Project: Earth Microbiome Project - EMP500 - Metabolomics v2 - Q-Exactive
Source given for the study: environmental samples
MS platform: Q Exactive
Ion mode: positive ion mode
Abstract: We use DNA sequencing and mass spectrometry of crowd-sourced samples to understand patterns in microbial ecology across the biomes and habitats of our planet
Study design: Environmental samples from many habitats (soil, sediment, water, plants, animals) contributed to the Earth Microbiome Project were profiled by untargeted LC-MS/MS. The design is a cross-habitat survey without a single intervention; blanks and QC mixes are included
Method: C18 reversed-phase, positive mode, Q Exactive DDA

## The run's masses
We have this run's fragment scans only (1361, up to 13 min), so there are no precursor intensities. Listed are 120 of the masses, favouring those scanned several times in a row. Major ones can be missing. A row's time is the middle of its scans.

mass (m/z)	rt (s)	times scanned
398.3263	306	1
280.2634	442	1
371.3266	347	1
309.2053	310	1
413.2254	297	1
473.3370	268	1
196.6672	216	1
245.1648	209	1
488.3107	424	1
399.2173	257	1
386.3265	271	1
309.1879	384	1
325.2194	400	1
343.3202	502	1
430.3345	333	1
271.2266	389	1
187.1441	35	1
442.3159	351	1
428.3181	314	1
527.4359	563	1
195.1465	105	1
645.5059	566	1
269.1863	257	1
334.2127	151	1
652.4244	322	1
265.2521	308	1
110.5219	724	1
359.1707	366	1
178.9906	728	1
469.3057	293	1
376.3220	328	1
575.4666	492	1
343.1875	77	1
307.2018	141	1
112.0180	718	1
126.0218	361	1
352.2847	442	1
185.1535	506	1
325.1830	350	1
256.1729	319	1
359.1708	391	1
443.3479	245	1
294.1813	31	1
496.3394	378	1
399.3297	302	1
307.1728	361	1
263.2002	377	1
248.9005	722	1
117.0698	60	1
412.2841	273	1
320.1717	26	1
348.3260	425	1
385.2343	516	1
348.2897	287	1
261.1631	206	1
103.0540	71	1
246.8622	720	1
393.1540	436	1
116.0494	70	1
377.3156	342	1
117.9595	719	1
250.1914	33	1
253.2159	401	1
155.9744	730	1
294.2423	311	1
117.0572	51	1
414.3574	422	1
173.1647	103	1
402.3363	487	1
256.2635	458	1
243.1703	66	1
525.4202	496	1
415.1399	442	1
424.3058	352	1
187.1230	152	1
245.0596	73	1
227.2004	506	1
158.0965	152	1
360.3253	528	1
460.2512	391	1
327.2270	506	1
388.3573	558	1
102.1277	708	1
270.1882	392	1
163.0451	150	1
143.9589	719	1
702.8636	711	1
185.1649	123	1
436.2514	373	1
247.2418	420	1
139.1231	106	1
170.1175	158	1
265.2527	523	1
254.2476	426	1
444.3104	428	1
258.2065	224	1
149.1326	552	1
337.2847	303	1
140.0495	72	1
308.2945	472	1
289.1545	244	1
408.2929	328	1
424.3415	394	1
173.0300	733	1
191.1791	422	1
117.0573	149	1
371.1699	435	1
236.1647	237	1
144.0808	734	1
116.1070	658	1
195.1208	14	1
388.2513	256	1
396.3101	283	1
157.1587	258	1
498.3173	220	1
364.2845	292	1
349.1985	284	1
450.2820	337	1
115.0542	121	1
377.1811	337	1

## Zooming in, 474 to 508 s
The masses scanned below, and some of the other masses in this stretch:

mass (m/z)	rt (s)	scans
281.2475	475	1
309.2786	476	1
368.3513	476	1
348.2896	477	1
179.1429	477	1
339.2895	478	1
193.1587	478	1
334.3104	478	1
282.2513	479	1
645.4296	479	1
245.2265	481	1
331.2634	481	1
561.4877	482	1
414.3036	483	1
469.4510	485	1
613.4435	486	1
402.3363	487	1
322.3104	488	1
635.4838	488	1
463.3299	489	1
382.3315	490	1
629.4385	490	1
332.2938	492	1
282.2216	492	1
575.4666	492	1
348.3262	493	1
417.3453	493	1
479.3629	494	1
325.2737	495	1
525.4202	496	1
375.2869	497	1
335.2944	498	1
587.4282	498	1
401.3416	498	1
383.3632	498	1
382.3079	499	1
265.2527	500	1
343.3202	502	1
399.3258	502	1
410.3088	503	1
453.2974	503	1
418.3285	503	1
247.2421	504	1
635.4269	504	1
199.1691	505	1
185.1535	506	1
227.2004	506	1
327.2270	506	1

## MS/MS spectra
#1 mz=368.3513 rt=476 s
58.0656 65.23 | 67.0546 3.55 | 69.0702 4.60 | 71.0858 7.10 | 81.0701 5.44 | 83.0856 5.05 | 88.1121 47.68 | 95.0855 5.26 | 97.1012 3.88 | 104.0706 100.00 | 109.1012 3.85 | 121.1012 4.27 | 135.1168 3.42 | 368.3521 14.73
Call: Assigned ions: 104.0706 C4H10NO2+, 95.0855 C7H11+, 88.1121 C5H14N+, 81.0701 C6H9+, 71.0858 C5H11+, 58.0656 C3H8N+. Tentative composition C23H46NO2+. (p = 0.80)

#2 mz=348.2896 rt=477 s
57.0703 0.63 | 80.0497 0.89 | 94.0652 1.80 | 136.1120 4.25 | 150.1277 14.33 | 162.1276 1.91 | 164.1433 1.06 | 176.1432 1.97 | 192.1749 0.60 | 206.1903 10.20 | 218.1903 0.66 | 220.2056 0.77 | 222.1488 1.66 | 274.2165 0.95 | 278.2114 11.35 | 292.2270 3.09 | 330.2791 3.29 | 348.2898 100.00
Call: Assigned product ions: 278.2114 C17H28NO2+, 150.1277 C10H16N+. Composition C22H38NO2+; not identified further. (p = 1.00)

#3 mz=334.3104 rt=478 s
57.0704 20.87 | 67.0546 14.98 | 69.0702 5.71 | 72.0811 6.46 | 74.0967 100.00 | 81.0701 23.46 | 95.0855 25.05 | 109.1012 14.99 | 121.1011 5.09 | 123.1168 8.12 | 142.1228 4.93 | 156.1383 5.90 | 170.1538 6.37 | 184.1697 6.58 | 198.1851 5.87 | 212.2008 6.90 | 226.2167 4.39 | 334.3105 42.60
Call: Peaks explained: 109.1012 C8H13+, 95.0855 C7H11+, 81.0701 C6H9+, 74.0967 C4H12N+, 67.0546 C5H7+, 57.0704 C4H9+. Composition C22H40NO+; not identified further. (p = 1.00)

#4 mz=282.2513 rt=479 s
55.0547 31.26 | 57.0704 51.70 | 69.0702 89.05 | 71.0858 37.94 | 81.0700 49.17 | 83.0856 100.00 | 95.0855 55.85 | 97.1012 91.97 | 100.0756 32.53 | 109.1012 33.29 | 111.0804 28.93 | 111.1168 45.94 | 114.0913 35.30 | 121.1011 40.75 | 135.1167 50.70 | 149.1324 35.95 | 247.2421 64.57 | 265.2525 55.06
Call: Small ions: 81.0700 C6H9+, 71.0858 C5H11+, 69.0702 C5H9+, 57.0704 C4H9+, 55.0547 C4H7+. No confident formula. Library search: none.

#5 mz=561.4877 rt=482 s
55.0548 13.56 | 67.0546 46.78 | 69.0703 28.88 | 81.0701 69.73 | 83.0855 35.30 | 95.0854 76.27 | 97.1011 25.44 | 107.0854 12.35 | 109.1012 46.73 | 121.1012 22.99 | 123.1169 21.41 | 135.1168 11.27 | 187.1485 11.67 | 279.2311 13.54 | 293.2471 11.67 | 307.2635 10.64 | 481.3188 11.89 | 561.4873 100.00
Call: Fragments: 95.0854 C7H11+, 81.0701 C6H9+, 67.0546 C5H7+. Composition C36H65O4+; not identified further. (p = 1.00)

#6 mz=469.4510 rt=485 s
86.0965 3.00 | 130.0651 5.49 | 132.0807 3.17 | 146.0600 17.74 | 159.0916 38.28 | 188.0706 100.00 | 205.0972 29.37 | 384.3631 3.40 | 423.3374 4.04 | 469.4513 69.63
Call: Small ions: 159.0916 C10H11N2+, 130.0651 C9H8N+. Often a marker: 159.0916 (tryptophan immonium); isomers are possible. No confident formula. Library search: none.

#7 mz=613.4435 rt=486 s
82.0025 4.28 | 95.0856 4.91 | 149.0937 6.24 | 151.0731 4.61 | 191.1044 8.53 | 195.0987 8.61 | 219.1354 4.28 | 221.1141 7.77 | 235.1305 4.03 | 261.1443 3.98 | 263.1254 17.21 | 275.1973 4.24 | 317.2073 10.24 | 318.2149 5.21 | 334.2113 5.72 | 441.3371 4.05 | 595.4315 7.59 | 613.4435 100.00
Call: Tentative composition C36H62NaO6+. A better scan would help confirm this. (p = 0.72)

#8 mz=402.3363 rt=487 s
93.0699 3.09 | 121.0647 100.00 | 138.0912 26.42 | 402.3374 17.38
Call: Peaks explained: 138.0912 C8H12NO+, 121.0647 C8H9O+. Ion C26H44NO2+, likely [M+H]+ of C26H43NO2; structure open. (p = 0.94)

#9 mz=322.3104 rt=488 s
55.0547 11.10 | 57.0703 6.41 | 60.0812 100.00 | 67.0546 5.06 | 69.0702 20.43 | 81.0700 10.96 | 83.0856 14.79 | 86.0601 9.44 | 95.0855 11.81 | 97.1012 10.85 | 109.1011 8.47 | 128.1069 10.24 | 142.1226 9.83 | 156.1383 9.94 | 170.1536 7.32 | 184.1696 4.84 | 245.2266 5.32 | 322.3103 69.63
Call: Peaks explained: 95.0855 C7H11+, 83.0856 C6H11+, 81.0700 C6H9+, 69.0702 C5H9+, 60.0812 C3H10N+, 55.0547 C4H7+. Tentatively N-propan-2-yloctadeca-9,12-dienamide, CCCCCC=CCC=CCCCCCCCC(=O)NC(C)C or a related isomer (C21H39NO, [M+H]+). (p = 0.51).
Ranked candidates for C21H39NO [M+H]+: N-propan-2-yloctadeca-9,12-dienamide, CCCCCC=CCC=CCCCCCCCC(=O)NC(C)C, p=29% | N-propyloctadeca-9,12-dienamide, CCCCCC=CCC=CCCCCCCCC(=O)NCCC, p=4% | other, p=67%

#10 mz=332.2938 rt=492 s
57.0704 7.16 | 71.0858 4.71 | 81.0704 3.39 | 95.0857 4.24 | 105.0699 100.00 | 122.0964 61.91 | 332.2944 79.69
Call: Peaks explained: 122.0964 C8H12N+, 105.0699 C8H9+, 95.0857 C7H11+, 71.0858 C5H11+, 57.0704 C4H9+. Ion C22H38NO+, likely [M+H]+ of C22H37NO; structure open. (p = 0.99)

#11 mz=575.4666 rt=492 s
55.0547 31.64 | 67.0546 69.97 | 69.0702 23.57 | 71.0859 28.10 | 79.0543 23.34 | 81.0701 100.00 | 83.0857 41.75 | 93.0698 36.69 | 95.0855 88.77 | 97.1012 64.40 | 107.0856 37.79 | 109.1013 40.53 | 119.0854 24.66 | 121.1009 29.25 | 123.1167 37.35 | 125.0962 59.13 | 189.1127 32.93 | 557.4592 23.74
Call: Peaks explained: 95.0855 C7H11+, 81.0701 C6H9+, 67.0546 C5H7+. Tentative composition C36H63O5+.

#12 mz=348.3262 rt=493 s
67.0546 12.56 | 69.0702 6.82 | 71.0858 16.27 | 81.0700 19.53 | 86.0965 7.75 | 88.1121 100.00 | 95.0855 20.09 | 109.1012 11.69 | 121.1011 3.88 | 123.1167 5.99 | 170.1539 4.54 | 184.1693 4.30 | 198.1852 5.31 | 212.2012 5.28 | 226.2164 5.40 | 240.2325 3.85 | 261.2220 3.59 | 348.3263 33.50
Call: Composition C23H42NO+; not identified further. (p = 1.00)

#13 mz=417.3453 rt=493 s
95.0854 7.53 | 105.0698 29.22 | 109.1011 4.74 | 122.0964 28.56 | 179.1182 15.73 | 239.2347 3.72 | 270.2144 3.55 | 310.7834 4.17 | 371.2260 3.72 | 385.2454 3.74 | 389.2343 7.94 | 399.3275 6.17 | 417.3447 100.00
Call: Small ions: 122.0964 C8H12N+, 109.1011 C8H13+, 105.0698 C8H9+, 95.0854 C7H11+. No confident formula. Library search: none.

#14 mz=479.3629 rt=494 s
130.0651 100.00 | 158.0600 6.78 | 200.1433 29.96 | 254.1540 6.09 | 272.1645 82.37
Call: Peaks explained: 272.1645 C17H22NO2+, 200.1433 C14H18N+, 130.0651 C9H8N+. Tentative composition C31H47N2O2+. (p = 0.75)

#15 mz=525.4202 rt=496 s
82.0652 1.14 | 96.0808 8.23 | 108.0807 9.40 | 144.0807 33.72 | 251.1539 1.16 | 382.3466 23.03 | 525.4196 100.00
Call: Peaks explained: 382.3466 C27H44N+, 144.0807 C10H10N+. Tentative composition C37H53N2+. (p = 0.72)

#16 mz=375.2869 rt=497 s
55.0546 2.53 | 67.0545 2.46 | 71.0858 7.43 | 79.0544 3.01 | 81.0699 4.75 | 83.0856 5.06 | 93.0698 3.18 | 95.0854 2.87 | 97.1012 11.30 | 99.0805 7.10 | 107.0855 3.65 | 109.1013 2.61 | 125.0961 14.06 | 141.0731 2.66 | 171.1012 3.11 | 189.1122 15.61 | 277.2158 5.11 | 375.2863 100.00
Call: Tentative composition C22H40NaO3+. This ion alone may not settle the call. (p = 0.69)

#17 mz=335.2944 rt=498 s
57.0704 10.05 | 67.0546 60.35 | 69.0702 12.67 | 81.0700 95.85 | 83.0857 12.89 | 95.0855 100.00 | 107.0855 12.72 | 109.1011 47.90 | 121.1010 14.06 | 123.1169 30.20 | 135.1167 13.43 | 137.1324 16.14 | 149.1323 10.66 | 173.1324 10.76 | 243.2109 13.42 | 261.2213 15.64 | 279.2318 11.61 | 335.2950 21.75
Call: Assigned ions: 95.0855 C7H11+, 81.0700 C6H9+, 67.0546 C5H7+. Composition C22H39O2+; not identified further. (p = 1.00)

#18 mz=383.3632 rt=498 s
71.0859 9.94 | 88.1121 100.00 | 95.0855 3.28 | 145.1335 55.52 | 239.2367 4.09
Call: Tentative composition C23H47N2O2+. This ion alone may not settle the call. (p = 0.54)

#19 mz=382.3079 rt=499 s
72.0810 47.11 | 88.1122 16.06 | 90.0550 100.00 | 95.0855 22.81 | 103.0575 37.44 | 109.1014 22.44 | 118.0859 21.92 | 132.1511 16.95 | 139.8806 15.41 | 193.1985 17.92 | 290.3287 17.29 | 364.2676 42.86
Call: Small ions: 118.0859 C5H12NO2+, 109.1014 C8H13+, 95.0855 C7H11+, 90.0550 C3H8NO2+, 72.0810 C4H10N+. No confident formula. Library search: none.

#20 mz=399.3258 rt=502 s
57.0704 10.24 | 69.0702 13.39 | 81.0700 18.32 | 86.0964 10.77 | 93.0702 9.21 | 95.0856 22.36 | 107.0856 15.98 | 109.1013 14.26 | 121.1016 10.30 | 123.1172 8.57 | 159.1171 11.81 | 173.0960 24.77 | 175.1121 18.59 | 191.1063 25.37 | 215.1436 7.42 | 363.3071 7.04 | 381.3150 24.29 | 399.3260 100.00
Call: Precursor loses H2O to 381.3150. Small ions: 109.1013 C8H13+, 107.0856 C8H11+, 95.0856 C7H11+, 81.0700 C6H9+, 69.0702 C5H9+. No confident formula. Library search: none.

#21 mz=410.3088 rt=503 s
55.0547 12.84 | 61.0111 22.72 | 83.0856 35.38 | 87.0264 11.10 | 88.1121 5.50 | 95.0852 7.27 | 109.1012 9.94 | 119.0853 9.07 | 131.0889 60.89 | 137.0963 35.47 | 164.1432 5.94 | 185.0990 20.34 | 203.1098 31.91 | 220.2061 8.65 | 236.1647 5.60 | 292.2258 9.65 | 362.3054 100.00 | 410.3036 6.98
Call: Precursor loses CH4S to 362.3054. Small ions: 137.0963 C9H13O+, 119.0853 C9H11+, 109.1012 C8H13+, 83.0856 C6H11+, 55.0547 C4H7+. Formula candidates: C24H44NO2S+ 0.26. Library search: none.

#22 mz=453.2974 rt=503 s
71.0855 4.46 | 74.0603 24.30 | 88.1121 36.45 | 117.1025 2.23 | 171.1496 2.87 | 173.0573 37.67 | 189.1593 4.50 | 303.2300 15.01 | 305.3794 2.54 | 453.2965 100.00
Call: Tentative composition C27H42NaO4+. This ion alone may not settle the call.

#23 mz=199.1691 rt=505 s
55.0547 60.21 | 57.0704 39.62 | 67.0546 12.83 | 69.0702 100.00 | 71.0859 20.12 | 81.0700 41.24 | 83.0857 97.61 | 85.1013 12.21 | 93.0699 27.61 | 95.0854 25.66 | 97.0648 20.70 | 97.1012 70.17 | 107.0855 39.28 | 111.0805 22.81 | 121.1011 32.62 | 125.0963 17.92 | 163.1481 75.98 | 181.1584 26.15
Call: Fragment formulas: 163.1481 C12H19+, 83.0857 C6H11+, 69.0702 C5H9+. Composition C12H23O2+; not identified further. (p = 1.00)

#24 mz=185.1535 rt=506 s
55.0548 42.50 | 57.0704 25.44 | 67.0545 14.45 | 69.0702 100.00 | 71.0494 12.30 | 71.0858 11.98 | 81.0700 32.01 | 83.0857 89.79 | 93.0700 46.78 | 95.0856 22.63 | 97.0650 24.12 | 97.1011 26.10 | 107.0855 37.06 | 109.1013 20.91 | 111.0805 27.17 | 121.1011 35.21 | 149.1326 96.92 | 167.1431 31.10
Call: Precursor loses H2O to 167.1431, 2 H2O to 149.1326. Assigned ions: 149.1326 C11H17+, 93.0700 C7H9+, 83.0857 C6H11+, 69.0702 C5H9+. [M+H]+ of C11H20O2; probably delta-Undecalactone, CCCCCCC1CCCC(=O)O1 or a near isomer. (p = 0.80).
Ranked candidates: delta-Undecalactone, CCCCCCC1CCCC(=O)O1 as [M+H]+, p=16% | 11-hydroxyundecanoic acid, O=C(O)CCCCCCCCCCO as [M+H-H2O]+, p=6% | CCCCCCC1(C)CCC(=O)O1 as [M+H]+, p=4% | other, p=74%

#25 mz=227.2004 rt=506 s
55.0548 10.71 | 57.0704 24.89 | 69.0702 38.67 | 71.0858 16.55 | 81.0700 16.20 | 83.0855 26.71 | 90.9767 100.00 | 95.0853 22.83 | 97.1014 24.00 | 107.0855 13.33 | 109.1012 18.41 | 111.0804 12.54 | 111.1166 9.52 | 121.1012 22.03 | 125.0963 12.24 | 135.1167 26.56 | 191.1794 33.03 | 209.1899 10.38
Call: Precursor loses H2O to 209.1899, 2 H2O to 191.1794. Peaks explained: 191.1794 C14H23+, 97.1014 C7H13+, 95.0853 C7H11+, 83.0855 C6H11+, 69.0702 C5H9+, 57.0704 C4H9+. Ion C14H27O2+, likely [M+H]+ of C14H26O2; structure open. (p = 0.93) Likely class: Fatty Acyls.

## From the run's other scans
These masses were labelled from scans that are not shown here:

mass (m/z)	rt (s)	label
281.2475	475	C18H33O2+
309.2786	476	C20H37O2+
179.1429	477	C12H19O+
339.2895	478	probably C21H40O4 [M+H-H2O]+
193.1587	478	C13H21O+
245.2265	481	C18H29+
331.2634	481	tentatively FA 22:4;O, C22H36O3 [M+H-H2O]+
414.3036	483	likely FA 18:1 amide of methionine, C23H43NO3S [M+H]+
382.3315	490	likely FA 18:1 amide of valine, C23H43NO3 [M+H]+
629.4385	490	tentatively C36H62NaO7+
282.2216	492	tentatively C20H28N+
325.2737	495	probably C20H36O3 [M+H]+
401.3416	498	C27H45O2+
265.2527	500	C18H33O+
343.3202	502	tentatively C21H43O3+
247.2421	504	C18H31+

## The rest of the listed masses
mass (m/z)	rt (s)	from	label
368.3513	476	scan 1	tentatively C23H46NO2+
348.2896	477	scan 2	C22H38NO2+
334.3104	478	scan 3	C22H40NO+
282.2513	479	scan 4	unlabelled
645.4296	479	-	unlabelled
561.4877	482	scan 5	C36H65O4+
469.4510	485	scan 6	unlabelled
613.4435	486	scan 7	tentatively C36H62NaO6+
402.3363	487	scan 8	probably C26H43NO2 [M+H]+
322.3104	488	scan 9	tentatively N-propan-2-yloctadeca-9,12-dienamide or an isomer, C21H39NO [M+H]+
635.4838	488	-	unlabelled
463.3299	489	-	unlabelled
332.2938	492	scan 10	probably C22H37NO [M+H]+
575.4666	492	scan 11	tentatively C36H63O5+
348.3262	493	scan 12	C23H42NO+
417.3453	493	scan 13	unlabelled
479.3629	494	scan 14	tentatively C31H47N2O2+
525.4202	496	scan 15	tentatively C37H53N2+
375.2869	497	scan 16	tentatively C22H40NaO3+
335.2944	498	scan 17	C22H39O2+
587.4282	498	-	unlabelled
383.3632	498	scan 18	tentatively C23H47N2O2+
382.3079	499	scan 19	unlabelled
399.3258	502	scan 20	unlabelled
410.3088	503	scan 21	unlabelled
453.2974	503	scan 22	tentatively C27H42NaO4+
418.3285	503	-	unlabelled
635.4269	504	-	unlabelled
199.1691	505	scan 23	C12H23O2+
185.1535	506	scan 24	likely delta-Undecalactone or an isomer, C11H20O2 [M+H]+
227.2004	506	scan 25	probably C14H26O2 [M+H]+
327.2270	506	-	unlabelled